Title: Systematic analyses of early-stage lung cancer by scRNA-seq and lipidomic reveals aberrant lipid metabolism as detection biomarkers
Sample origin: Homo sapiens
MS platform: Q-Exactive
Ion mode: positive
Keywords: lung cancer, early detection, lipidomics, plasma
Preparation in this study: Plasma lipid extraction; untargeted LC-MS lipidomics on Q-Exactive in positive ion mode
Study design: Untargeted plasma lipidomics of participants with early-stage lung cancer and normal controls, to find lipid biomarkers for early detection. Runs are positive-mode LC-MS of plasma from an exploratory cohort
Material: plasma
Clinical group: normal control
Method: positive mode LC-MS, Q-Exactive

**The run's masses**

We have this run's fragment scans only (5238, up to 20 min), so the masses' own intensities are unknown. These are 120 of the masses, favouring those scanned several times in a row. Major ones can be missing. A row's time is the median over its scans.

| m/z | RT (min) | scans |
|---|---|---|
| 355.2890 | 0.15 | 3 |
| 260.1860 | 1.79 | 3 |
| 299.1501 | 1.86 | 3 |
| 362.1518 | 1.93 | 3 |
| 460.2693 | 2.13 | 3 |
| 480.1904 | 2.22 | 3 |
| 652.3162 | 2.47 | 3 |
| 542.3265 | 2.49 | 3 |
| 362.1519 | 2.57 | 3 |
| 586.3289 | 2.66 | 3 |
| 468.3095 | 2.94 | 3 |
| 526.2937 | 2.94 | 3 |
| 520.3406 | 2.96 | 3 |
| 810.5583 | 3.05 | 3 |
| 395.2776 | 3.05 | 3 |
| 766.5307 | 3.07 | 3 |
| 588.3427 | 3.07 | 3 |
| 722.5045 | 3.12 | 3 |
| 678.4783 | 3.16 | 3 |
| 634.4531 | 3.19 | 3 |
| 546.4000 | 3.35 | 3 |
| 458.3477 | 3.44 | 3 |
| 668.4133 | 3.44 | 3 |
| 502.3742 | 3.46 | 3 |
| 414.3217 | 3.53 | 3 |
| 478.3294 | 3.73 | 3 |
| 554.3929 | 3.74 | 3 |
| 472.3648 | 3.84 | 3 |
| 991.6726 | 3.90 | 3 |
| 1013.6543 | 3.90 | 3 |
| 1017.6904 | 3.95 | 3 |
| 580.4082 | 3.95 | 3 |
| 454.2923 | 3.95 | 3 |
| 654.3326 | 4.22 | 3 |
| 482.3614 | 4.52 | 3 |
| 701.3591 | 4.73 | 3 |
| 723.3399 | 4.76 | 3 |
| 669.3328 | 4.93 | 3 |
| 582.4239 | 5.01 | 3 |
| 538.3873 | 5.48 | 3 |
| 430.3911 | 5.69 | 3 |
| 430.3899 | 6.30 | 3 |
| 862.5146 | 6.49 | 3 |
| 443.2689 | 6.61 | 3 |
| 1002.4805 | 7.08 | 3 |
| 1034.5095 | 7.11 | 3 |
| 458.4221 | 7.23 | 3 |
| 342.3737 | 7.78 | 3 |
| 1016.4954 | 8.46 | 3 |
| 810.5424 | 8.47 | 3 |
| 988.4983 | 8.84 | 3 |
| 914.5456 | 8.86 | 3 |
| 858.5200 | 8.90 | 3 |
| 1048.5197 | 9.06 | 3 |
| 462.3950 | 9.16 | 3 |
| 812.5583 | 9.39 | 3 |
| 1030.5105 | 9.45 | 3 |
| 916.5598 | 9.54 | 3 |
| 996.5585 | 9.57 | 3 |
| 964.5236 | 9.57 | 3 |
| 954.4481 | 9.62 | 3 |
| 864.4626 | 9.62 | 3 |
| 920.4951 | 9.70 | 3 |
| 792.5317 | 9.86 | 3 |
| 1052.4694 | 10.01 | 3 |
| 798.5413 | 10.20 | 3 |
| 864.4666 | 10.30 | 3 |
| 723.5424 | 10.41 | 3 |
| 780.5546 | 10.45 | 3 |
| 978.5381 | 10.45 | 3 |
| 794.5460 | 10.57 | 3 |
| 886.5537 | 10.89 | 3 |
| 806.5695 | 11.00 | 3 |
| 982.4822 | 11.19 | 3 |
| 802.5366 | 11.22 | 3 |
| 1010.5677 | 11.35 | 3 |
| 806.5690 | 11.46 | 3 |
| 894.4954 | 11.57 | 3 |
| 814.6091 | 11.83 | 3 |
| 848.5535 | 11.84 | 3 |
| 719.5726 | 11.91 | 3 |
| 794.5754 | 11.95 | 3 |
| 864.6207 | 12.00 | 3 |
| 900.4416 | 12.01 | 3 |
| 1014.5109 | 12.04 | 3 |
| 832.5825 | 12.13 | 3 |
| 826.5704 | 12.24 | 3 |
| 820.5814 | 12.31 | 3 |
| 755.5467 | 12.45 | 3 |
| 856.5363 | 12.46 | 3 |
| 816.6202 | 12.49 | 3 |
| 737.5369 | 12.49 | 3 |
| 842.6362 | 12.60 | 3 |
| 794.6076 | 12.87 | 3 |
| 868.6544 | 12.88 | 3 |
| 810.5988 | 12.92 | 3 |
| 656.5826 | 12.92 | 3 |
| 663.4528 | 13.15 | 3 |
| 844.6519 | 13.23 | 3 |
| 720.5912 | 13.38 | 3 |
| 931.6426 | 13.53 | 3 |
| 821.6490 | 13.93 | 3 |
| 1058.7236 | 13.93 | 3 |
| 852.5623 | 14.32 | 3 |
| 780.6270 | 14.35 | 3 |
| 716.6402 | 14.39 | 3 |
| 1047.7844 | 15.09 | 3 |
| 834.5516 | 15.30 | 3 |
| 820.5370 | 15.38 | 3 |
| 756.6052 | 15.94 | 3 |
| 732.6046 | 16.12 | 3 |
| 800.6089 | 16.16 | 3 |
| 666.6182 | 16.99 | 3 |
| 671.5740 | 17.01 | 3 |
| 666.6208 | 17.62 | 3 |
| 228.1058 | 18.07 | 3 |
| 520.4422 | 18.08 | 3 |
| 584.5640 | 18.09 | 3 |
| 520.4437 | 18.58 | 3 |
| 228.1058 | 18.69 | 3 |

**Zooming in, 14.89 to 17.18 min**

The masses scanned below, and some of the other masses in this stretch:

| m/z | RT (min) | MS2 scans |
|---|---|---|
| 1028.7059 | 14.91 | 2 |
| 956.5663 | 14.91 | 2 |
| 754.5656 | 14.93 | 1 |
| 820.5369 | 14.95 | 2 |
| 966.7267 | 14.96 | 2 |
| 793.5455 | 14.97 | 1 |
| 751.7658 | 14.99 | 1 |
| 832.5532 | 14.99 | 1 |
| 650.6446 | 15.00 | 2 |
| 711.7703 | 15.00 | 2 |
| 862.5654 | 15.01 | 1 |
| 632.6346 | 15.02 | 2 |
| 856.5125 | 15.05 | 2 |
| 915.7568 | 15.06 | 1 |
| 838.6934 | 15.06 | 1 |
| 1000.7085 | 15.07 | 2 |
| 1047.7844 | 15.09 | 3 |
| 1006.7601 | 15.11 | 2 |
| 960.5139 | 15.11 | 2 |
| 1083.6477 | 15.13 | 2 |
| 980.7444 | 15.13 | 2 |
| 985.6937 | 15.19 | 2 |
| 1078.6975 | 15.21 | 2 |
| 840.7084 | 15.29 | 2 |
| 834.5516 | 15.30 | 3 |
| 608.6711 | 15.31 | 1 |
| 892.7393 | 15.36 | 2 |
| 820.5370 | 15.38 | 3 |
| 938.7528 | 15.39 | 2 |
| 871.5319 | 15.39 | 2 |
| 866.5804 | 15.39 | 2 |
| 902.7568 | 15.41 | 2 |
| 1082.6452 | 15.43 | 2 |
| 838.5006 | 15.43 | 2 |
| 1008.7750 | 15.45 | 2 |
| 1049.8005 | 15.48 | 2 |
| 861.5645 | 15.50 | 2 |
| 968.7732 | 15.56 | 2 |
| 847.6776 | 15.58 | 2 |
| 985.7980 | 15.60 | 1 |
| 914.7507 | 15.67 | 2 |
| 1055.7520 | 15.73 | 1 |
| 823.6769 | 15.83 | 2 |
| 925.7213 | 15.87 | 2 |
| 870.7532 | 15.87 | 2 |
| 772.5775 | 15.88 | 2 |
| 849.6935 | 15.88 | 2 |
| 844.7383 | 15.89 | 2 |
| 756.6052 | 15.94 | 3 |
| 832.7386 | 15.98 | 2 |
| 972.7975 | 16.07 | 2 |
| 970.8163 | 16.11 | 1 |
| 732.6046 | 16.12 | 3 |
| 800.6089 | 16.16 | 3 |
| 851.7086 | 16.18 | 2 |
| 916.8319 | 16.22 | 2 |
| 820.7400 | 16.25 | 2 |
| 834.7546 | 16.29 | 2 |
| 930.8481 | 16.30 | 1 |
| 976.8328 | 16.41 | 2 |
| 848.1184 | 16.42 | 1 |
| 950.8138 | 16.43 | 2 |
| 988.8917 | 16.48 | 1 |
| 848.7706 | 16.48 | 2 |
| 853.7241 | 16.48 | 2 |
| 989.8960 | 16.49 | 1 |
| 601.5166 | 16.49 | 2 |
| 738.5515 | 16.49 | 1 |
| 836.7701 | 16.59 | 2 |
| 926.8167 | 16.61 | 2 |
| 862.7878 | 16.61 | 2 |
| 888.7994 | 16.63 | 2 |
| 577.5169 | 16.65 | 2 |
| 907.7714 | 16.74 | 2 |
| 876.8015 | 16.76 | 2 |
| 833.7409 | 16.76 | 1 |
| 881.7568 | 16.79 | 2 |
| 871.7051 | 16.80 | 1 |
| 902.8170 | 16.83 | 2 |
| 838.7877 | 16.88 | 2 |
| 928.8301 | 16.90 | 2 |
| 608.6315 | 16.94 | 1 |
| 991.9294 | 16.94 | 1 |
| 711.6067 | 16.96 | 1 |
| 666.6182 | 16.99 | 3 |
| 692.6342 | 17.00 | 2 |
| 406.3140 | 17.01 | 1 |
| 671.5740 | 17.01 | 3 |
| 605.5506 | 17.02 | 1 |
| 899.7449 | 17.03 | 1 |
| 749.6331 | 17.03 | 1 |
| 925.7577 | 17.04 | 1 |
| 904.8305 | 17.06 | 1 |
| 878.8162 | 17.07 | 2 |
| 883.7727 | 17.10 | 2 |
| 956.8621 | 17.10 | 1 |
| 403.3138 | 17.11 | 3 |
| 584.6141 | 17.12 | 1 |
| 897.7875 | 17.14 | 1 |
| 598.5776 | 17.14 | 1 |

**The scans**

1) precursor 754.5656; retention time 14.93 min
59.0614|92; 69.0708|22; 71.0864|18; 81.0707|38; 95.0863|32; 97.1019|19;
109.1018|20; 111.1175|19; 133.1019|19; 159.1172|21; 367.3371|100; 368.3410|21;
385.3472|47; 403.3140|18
By mass alone: 133.1019 C10H13+, 111.1175 C8H15+, 109.1018 C8H13+, 97.1019 C7H13+, 95.0863 C7H11+, 81.0707 C6H9+, 71.0864 C5H11+, 69.0708 C5H9+, 59.0614 C2H7N2+.

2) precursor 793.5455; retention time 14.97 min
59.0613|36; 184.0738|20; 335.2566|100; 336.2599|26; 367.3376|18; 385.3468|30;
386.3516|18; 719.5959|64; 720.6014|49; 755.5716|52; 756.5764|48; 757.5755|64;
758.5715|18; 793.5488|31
Precursor loses HCl to 757.5755. By mass alone: 59.0613 C2H7N2+.

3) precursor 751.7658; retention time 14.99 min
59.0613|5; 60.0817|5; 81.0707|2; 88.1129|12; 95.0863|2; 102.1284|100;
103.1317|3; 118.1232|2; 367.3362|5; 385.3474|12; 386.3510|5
By mass alone: 102.1284 C6H16N+, 88.1129 C5H14N+, 60.0817 C3H10N+, 59.0613 C2H7N2+. Formula candidates: C48H99N2O3+, score 0.20.

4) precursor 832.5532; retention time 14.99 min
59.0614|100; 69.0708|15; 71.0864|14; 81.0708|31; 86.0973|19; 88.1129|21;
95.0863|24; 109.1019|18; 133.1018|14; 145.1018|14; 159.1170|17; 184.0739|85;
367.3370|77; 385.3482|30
By mass alone: 133.1018 C10H13+, 109.1019 C8H13+, 95.0863 C7H11+, 88.1129 C5H14N+, 86.0973 C5H12N+, 81.0708 C6H9+, 71.0864 C5H11+, 69.0708 C5H9+, 59.0614 C2H7N2+.

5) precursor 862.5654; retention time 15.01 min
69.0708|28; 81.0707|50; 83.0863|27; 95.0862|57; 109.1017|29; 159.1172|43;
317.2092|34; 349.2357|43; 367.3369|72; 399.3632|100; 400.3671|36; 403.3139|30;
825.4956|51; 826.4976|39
By mass alone: 109.1017 C8H13+, 95.0862 C7H11+, 83.0863 C6H11+, 81.0707 C6H9+, 69.0708 C5H9+.

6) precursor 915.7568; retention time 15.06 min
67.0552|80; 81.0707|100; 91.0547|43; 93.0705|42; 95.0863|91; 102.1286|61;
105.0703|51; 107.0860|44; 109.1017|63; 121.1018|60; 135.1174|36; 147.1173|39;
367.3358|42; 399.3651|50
By mass alone: 135.1174 C10H15+, 121.1018 C9H13+, 109.1017 C8H13+, 107.0860 C8H11+, 105.0703 C8H9+, 102.1286 C6H16N+, 95.0863 C7H11+, 93.0705 C7H9+, 91.0547 C7H7+, 81.0707 C6H9+, 67.0552 C5H7+. Often a marker: 91.0547 (benzyl or tropylium); isomers are possible.

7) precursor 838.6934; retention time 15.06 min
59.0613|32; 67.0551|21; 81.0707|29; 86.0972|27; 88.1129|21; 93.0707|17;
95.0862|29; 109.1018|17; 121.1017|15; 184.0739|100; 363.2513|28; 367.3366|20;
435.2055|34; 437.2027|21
By mass alone: 121.1017 C9H13+, 109.1018 C8H13+, 95.0862 C7H11+, 93.0707 C7H9+, 88.1129 C5H14N+, 86.0972 C5H12N+, 81.0707 C6H9+, 67.0551 C5H7+, 59.0613 C2H7N2+.

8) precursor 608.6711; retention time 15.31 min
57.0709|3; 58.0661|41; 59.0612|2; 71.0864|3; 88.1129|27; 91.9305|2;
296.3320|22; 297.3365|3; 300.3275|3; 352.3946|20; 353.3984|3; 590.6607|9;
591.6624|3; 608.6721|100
C41H86NO+; most likely C41H86NO as [M]+. No structure assigned.
Possible structures for C41H86NO [M]+ (probability):
  CCCCCCCCCCCCCCCCCCCCCC[N+](C)(O)CCCCCCCCCCCCCCCCCC (in silico) 12%
  CCCCCCCCCCCCCCCCCC[N+](C)(CCCC)CC(O)CCCCCCCCCCCCCCCC (in silico) 5%
  something else 83%
Annotated peaks:
  m/z 57.0709 C4H9+
  m/z 58.0661 C3H8N+
  m/z 71.0864 C5H11+
  m/z 88.1129 C5H14N+
  m/z 296.3320 C20H42N+
  m/z 300.3275 C19H42NO+
  m/z 352.3946 C24H50N+
  m/z 590.6607 C41H84N+
  m/z 608.6721 C41H86NO+ (precursor)

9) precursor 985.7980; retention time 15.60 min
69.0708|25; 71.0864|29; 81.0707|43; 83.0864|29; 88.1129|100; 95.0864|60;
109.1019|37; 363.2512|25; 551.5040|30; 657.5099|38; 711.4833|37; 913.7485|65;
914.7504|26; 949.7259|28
Ion formula probably C63H105N2O6+. Another ion of the same compound would help confirm this.
Annotated peaks:
  m/z 69.0708 C5H9+
  m/z 71.0864 C5H11+
  m/z 81.0707 C6H9+
  m/z 83.0864 C6H11+
  m/z 88.1129 C5H14N+
  m/z 95.0864 C7H11+
  m/z 109.1019 C8H13+
  m/z 363.2512 C17H35N2O6+
  m/z 551.5040 C35H67O4+
  m/z 657.5099 C41H69O6+
  m/z 913.7485 C59H97N2O5+

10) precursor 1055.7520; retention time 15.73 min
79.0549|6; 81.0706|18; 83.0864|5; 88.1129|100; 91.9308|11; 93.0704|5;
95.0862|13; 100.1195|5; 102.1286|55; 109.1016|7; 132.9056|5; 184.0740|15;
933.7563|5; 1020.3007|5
By mass alone: 109.1016 C8H13+, 102.1286 C6H16N+, 95.0862 C7H11+, 93.0704 C7H9+, 88.1129 C5H14N+, 81.0706 C6H9+, 79.0549 C6H7+.

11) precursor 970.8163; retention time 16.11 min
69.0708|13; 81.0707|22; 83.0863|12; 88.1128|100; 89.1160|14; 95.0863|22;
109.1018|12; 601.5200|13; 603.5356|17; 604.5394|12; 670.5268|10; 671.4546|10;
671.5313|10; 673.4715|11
By mass alone: 109.1018 C8H13+, 95.0863 C7H11+, 88.1128 C5H14N+, 83.0863 C6H11+, 81.0707 C6H9+, 69.0708 C5H9+.

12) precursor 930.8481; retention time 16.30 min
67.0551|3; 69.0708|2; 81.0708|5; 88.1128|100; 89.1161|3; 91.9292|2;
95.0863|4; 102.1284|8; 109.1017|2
Ion formula probably C59H112NO6+. Class: Glycerolipids. This scan alone may not settle the call.
Annotated peaks:
  m/z 81.0708 C6H9+
  m/z 95.0863 C7H11+

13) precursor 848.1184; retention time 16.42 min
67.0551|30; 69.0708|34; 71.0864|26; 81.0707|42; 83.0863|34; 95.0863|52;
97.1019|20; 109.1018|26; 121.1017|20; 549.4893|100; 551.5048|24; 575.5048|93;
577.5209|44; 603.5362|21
By mass alone: 121.1017 C9H13+, 109.1018 C8H13+, 97.1019 C7H13+, 95.0863 C7H11+, 83.0863 C6H11+, 81.0707 C6H9+, 71.0864 C5H11+, 69.0708 C5H9+, 67.0551 C5H7+.

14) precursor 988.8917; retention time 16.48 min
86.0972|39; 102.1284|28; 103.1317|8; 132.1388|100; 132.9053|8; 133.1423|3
By mass alone: 132.1388 C7H18NO+, 102.1284 C6H16N+, 86.0972 C5H12N+. Often a marker: 86.0972 (leucine or isoleucine immonium); isomers are possible.

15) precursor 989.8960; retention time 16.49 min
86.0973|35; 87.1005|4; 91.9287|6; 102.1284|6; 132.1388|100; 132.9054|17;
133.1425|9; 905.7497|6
By mass alone: 132.1388 C7H18NO+, 102.1284 C6H16N+, 86.0973 C5H12N+. Often a marker: 86.0973 (leucine or isoleucine immonium); isomers are possible.

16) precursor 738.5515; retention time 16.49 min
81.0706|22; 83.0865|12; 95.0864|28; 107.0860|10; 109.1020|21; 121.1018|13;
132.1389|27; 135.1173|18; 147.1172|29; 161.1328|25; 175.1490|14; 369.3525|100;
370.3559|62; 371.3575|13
By mass alone: 132.1389 C7H18NO+, 121.1018 C9H13+, 109.1020 C8H13+, 107.0860 C8H11+, 95.0864 C7H11+, 83.0865 C6H11+, 81.0706 C6H9+.

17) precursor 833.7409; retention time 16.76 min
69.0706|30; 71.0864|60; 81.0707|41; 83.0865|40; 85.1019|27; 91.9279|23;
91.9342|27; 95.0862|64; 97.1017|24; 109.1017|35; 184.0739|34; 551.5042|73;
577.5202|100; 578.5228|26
By mass alone: 109.1017 C8H13+, 97.1017 C7H13+, 95.0862 C7H11+, 85.1019 C6H13+, 83.0865 C6H11+, 81.0707 C6H9+, 71.0864 C5H11+, 69.0706 C5H9+.

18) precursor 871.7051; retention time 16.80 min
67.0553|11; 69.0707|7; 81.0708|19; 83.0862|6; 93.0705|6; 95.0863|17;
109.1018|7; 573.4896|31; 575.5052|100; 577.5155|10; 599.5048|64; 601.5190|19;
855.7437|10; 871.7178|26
By mass alone: 109.1018 C8H13+, 95.0863 C7H11+, 93.0705 C7H9+, 83.0862 C6H11+, 81.0708 C6H9+, 69.0707 C5H9+, 67.0553 C5H7+.

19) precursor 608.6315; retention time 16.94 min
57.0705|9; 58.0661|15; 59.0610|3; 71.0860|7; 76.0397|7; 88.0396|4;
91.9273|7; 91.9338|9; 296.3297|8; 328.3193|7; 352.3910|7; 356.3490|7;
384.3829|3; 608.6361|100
Composition C40H82NO2+; not identified further. This scan alone may not settle the call.
Annotated peaks:
  m/z 57.0705 C4H9+
  m/z 58.0661 C3H8N+
  m/z 71.0860 C5H11+
  m/z 76.0397 C2H6NO2+
  m/z 88.0396 C3H6NO2+
  m/z 384.3829 C24H50NO2+
  m/z 608.6361 C40H82NO2+ (precursor)

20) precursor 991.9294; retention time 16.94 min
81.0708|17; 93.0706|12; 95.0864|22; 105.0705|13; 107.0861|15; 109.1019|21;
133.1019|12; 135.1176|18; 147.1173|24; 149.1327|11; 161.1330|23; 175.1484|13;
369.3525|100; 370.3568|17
By mass alone: 135.1176 C10H15+, 133.1019 C10H13+, 109.1019 C8H13+, 107.0861 C8H11+, 105.0705 C8H9+, 95.0864 C7H11+, 93.0706 C7H9+, 81.0708 C6H9+.

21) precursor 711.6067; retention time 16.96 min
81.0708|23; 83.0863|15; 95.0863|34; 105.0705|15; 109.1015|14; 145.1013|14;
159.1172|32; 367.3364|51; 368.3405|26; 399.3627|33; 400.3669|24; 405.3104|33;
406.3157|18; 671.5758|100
By mass alone: 105.0705 C8H9+, 95.0863 C7H11+, 83.0863 C6H11+, 81.0708 C6H9+.

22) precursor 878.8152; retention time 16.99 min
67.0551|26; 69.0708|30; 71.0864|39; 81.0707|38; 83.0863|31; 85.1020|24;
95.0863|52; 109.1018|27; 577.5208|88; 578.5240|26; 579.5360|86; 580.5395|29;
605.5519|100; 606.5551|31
[M+NH4]+ of TG 52:1, C55H104O6 (rule-based lipid annotation).
Annotated peaks:
  m/z 67.0551 C5H7+
  m/z 69.0708 C5H9+
  m/z 71.0864 C5H11+
  m/z 81.0707 C6H9+
  m/z 83.0863 C6H11+
  m/z 85.1020 C6H13+
  m/z 95.0863 C7H11+
  m/z 109.1018 C8H13+
  m/z 577.5208 C37H69O4+
  m/z 579.5360 C37H71O4+
  m/z 605.5519 C39H73O4+

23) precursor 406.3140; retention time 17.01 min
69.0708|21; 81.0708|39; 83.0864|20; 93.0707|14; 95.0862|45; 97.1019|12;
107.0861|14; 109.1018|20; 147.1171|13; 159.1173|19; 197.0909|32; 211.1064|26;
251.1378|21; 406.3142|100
By mass alone: 109.1018 C8H13+, 107.0861 C8H11+, 97.1019 C7H13+, 95.0862 C7H11+, 93.0707 C7H9+, 83.0864 C6H11+, 81.0708 C6H9+, 69.0708 C5H9+. Formula candidates: C21H44NO6+, score 0.25.

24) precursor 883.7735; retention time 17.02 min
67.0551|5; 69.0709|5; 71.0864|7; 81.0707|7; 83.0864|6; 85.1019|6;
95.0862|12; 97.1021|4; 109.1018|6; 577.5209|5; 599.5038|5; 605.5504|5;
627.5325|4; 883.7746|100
Appears at about the same time as scan 22, and together they fit one molecule, C55H104O6, as [M+NH4]+ there and [M+Na]+ here. So this ion is probably C55H104NaO6+.
Annotated peaks:
  m/z 67.0551 C5H7+
  m/z 69.0709 C5H9+
  m/z 71.0864 C5H11+
  m/z 81.0707 C6H9+
  m/z 83.0864 C6H11+
  m/z 85.1019 C6H13+
  m/z 95.0862 C7H11+
  m/z 97.1021 C7H13+
  m/z 109.1018 C8H13+
  m/z 599.5038 C37H68NaO4+
  m/z 627.5325 C39H72NaO4+
  m/z 883.7746 C55H104NaO6+ (precursor)

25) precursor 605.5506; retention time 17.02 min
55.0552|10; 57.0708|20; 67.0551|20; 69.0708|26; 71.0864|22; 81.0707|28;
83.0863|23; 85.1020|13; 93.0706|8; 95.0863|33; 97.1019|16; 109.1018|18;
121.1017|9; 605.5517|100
Composition C39H73O4+; not identified further. Class: Glycerolipids.
Annotated peaks:
  m/z 55.0552 C4H7+
  m/z 57.0708 C4H9+
  m/z 67.0551 C5H7+
  m/z 69.0708 C5H9+
  m/z 71.0864 C5H11+
  m/z 81.0707 C6H9+
  m/z 83.0863 C6H11+
  m/z 85.1020 C6H13+
  m/z 93.0706 C7H9+
  m/z 95.0863 C7H11+
  m/z 97.1019 C7H13+
  m/z 109.1018 C8H13+
  m/z 121.1017 C9H13+
  m/z 605.5517 C39H73O4+ (precursor)

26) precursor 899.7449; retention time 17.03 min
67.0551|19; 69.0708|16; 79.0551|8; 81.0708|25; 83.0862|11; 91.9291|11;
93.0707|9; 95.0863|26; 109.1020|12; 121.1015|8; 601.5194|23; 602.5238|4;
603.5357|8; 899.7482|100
Elutes with scan 22, and the two masses fit one molecule, C55H104O6, as [M+NH4]+ there and [M+K]+ here. So this ion is probably C55H104KO6+.
Annotated peaks:
  m/z 67.0551 C5H7+
  m/z 69.0708 C5H9+
  m/z 79.0551 C6H7+
  m/z 81.0708 C6H9+
  m/z 83.0862 C6H11+
  m/z 93.0707 C7H9+
  m/z 95.0863 C7H11+
  m/z 109.1020 C8H13+
  m/z 121.1015 C9H13+
  m/z 601.5194 C39H69O4+
  m/z 603.5357 C39H71O4+
  m/z 899.7482 C55H104KO6+ (precursor)

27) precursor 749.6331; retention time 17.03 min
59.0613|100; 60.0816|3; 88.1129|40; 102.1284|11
Ion formula probably C46H86ClN2O3+. Another ion of the same compound would help confirm this.
Annotated peaks:
  m/z 59.0613 C2H7N2+
  m/z 88.1129 C5H14N+
  m/z 102.1284 C6H16N+

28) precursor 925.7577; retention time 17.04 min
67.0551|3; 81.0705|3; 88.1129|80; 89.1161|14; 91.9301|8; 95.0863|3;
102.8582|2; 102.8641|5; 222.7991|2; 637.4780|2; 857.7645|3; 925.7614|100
Ion formula probably C57H106KO6+. Another ion of the same compound would help confirm this.

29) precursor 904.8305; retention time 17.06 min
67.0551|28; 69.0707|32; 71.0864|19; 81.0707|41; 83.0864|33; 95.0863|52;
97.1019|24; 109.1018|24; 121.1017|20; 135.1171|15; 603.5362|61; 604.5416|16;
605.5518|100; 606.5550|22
triacylglycerol; TG 54:2; C57H106O6; [M+NH4]+.
Annotated peaks:
  m/z 67.0551 C5H7+
  m/z 69.0707 C5H9+
  m/z 71.0864 C5H11+
  m/z 81.0707 C6H9+
  m/z 83.0864 C6H11+
  m/z 95.0863 C7H11+
  m/z 97.1019 C7H13+
  m/z 109.1018 C8H13+
  m/z 121.1017 C9H13+
  m/z 135.1171 C10H15+
  m/z 603.5362 C39H71O4+
  m/z 605.5518 C39H73O4+

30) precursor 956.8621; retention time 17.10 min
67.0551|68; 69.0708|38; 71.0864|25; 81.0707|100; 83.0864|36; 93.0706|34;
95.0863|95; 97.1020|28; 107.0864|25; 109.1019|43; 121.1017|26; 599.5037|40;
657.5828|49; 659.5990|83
Composition C61H114NO6+; not identified further. Class: Glycerolipids.
Annotated peaks:
  m/z 67.0551 C5H7+
  m/z 69.0708 C5H9+
  m/z 71.0864 C5H11+
  m/z 81.0707 C6H9+
  m/z 83.0864 C6H11+
  m/z 93.0706 C7H9+
  m/z 95.0863 C7H11+
  m/z 97.1020 C7H13+
  m/z 107.0864 C8H11+
  m/z 109.1019 C8H13+
  m/z 121.1017 C9H13+
  m/z 599.5037 C39H67O4+
  m/z 657.5828 C43H77O4+
  m/z 659.5990 C43H79O4+

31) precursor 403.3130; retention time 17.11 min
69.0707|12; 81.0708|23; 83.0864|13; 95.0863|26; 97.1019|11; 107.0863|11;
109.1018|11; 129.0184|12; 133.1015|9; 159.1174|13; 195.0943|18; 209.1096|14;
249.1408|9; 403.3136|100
By mass alone: 109.1018 C8H13+, 107.0863 C8H11+, 97.1019 C7H13+, 95.0863 C7H11+, 83.0864 C6H11+, 81.0708 C6H9+, 69.0707 C5H9+. Formula candidates: C28H39N2+, score 0.16.

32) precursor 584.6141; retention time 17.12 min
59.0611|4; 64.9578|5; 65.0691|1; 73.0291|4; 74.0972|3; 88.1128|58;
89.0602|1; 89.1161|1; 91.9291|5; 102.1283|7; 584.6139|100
By mass alone: 102.1283 C6H16N+, 88.1128 C5H14N+, 73.0291 C3H5O2+, 59.0611 C2H7N2+. Formula candidates: C41H78N+, score 0.20.

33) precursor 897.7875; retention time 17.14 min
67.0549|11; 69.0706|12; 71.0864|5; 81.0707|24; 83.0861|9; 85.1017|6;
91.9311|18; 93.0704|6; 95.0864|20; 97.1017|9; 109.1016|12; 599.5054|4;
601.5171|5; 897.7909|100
Ion formula probably C56H106NaO6+.
Annotated peaks:
  m/z 67.0549 C5H7+
  m/z 69.0706 C5H9+
  m/z 71.0864 C5H11+
  m/z 81.0707 C6H9+
  m/z 83.0861 C6H11+
  m/z 85.1017 C6H13+
  m/z 93.0704 C7H9+
  m/z 95.0864 C7H11+
  m/z 97.1017 C7H13+
  m/z 109.1016 C8H13+
  m/z 599.5054 C37H68NaO4+
  m/z 601.5171 C37H70NaO4+
  m/z 897.7909 C56H106NaO6+ (precursor)

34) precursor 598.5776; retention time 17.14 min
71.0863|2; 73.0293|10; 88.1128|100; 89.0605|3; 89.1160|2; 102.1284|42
Ion formula probably C37H76NO4+.
Annotated peaks:
  m/z 73.0293 C3H5O2+

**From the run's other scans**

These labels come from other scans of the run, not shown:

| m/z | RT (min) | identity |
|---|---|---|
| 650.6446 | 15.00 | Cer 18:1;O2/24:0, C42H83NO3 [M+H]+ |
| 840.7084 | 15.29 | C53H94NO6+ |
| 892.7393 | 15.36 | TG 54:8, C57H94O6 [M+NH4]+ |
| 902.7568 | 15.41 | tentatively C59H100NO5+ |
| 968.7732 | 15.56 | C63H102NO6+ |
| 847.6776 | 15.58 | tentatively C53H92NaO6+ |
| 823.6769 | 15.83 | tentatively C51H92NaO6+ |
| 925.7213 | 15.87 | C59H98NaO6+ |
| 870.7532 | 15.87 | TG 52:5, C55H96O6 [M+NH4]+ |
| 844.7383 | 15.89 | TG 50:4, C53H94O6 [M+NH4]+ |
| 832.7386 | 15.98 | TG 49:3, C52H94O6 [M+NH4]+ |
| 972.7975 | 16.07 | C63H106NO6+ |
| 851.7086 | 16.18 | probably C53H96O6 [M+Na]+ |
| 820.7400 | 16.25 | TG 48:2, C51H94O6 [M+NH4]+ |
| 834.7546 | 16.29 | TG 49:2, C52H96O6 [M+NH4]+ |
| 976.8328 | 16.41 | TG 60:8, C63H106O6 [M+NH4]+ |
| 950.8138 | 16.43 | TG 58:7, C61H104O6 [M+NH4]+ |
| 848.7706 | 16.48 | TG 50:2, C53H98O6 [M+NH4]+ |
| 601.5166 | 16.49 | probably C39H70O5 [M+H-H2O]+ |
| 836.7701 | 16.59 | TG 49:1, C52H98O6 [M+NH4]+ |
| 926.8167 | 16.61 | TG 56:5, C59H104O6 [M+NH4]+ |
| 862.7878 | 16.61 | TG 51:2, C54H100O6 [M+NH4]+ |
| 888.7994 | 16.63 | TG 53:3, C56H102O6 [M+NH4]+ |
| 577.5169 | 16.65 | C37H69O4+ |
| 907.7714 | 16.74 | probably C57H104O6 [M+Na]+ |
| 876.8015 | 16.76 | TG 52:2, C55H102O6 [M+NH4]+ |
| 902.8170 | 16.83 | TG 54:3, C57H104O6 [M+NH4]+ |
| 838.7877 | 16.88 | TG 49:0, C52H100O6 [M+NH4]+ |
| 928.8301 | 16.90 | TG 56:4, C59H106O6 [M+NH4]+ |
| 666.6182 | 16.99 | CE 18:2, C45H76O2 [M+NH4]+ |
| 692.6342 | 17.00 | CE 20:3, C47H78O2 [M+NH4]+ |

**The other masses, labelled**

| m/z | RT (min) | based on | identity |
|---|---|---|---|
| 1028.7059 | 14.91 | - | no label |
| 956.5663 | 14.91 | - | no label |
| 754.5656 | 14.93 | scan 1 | no label |
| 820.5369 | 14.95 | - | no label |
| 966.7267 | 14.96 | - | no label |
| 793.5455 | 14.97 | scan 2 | no label |
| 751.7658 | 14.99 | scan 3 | no label |
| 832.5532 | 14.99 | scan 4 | no label |
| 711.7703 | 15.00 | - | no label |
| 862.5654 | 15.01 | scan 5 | no label |
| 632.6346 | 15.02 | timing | probably [M+H-H2O]+ of the molecule that gives 650.6446 (Cer 18:1;O2/24:0) |
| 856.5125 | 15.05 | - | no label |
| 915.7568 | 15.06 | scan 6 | no label |
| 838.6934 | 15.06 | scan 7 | no label |
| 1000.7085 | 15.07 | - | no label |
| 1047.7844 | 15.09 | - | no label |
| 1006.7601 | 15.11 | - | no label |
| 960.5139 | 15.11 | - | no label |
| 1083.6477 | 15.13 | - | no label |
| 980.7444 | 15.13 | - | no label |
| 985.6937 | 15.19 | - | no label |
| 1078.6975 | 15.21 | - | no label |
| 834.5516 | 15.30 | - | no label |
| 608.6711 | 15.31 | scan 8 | probably C41H86NO [M]+ |
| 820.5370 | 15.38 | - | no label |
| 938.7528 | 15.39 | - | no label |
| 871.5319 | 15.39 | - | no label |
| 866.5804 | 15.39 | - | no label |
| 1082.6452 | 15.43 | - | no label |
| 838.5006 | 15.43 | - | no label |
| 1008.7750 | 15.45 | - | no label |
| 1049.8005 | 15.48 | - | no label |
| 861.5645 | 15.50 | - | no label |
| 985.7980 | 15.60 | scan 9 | tentatively C63H105N2O6+ |
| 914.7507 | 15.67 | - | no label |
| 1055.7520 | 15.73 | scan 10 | no label |
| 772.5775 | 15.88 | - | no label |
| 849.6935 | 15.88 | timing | probably [M+Na]+ of the molecule that gives 844.7383 (TG 50:4) |
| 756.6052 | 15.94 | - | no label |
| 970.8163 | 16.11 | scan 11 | no label |
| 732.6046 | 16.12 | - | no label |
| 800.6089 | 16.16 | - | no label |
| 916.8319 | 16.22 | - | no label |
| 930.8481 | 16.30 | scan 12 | tentatively C59H112NO6+ |
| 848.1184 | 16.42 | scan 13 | no label |
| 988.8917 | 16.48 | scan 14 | no label |
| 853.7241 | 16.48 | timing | probably [M+Na]+ of the molecule that gives 848.7706 (TG 50:2) |
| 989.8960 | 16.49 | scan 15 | no label |
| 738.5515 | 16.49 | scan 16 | no label |
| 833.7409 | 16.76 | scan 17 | no label |
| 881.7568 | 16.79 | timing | probably [M+Na]+ of the molecule that gives 876.8015 (TG 52:2) |
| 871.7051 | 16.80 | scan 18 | no label |
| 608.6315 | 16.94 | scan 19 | probably C40H82NO2+ |
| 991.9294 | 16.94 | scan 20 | no label |
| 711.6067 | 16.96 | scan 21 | no label |
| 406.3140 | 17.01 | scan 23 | no label |
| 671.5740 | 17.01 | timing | probably [M+Na]+ of the molecule that gives 666.6182 (CE 18:2) |
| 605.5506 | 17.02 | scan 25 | C39H73O4+ |
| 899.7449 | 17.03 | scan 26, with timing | probably [M+K]+ of the molecule that gives 878.8162 (TG 52:1) |
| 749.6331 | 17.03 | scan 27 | tentatively C46H86ClN2O3+ |
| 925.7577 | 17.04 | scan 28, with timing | probably [M+K]+ of the molecule that gives 904.8305 (TG 54:2) |
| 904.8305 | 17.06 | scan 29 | TG 54:2, C57H106O6 [M+NH4]+ |
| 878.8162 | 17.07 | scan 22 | TG 52:1, C55H104O6 [M+NH4]+ |
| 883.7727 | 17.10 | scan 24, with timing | probably [M+Na]+ of the molecule that gives 878.8162 (TG 52:1) |
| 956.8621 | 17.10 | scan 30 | C61H114NO6+ |
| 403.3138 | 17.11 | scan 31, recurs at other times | no label (perhaps background, or a peak's tail) |
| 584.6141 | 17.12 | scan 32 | no label |
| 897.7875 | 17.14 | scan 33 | tentatively C56H106NaO6+ |
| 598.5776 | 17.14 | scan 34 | tentatively C37H76NO4+ |

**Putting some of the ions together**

- At 15.00 min, 2 masses probably come from one molecule, Cer 18:1;O2/24:0 (C42H83NO3): 650.6446 [M+H]+ and 632.6346 [M+H-H2O]+.
- At 15.89 min, 2 masses probably come from one molecule, TG 50:4 (C53H94O6): 844.7383 [M+NH4]+ and 849.6935 [M+Na]+.
- At 16.48 min, 2 masses probably come from one molecule, TG 50:2 (C53H98O6): 848.7706 [M+NH4]+ and 853.7241 [M+Na]+.
- At 16.76 min, 2 masses probably come from one molecule, TG 52:2 (C55H102O6): 876.8015 [M+NH4]+ and 881.7568 [M+Na]+.
- At 16.99 min, 2 masses probably come from one molecule, CE 18:2 (C45H76O2): 666.6182 [M+NH4]+ and 671.5740 [M+Na]+.
- At 17.06 min, 2 masses probably come from one molecule, TG 54:2 (C57H106O6): 904.8305 [M+NH4]+ and 925.7577 [M+K]+.
- At 17.07 min, 3 masses probably come from one molecule, TG 52:1 (C55H104O6): 878.8162 [M+NH4]+, 883.7727 [M+Na]+ and 899.7449 [M+K]+.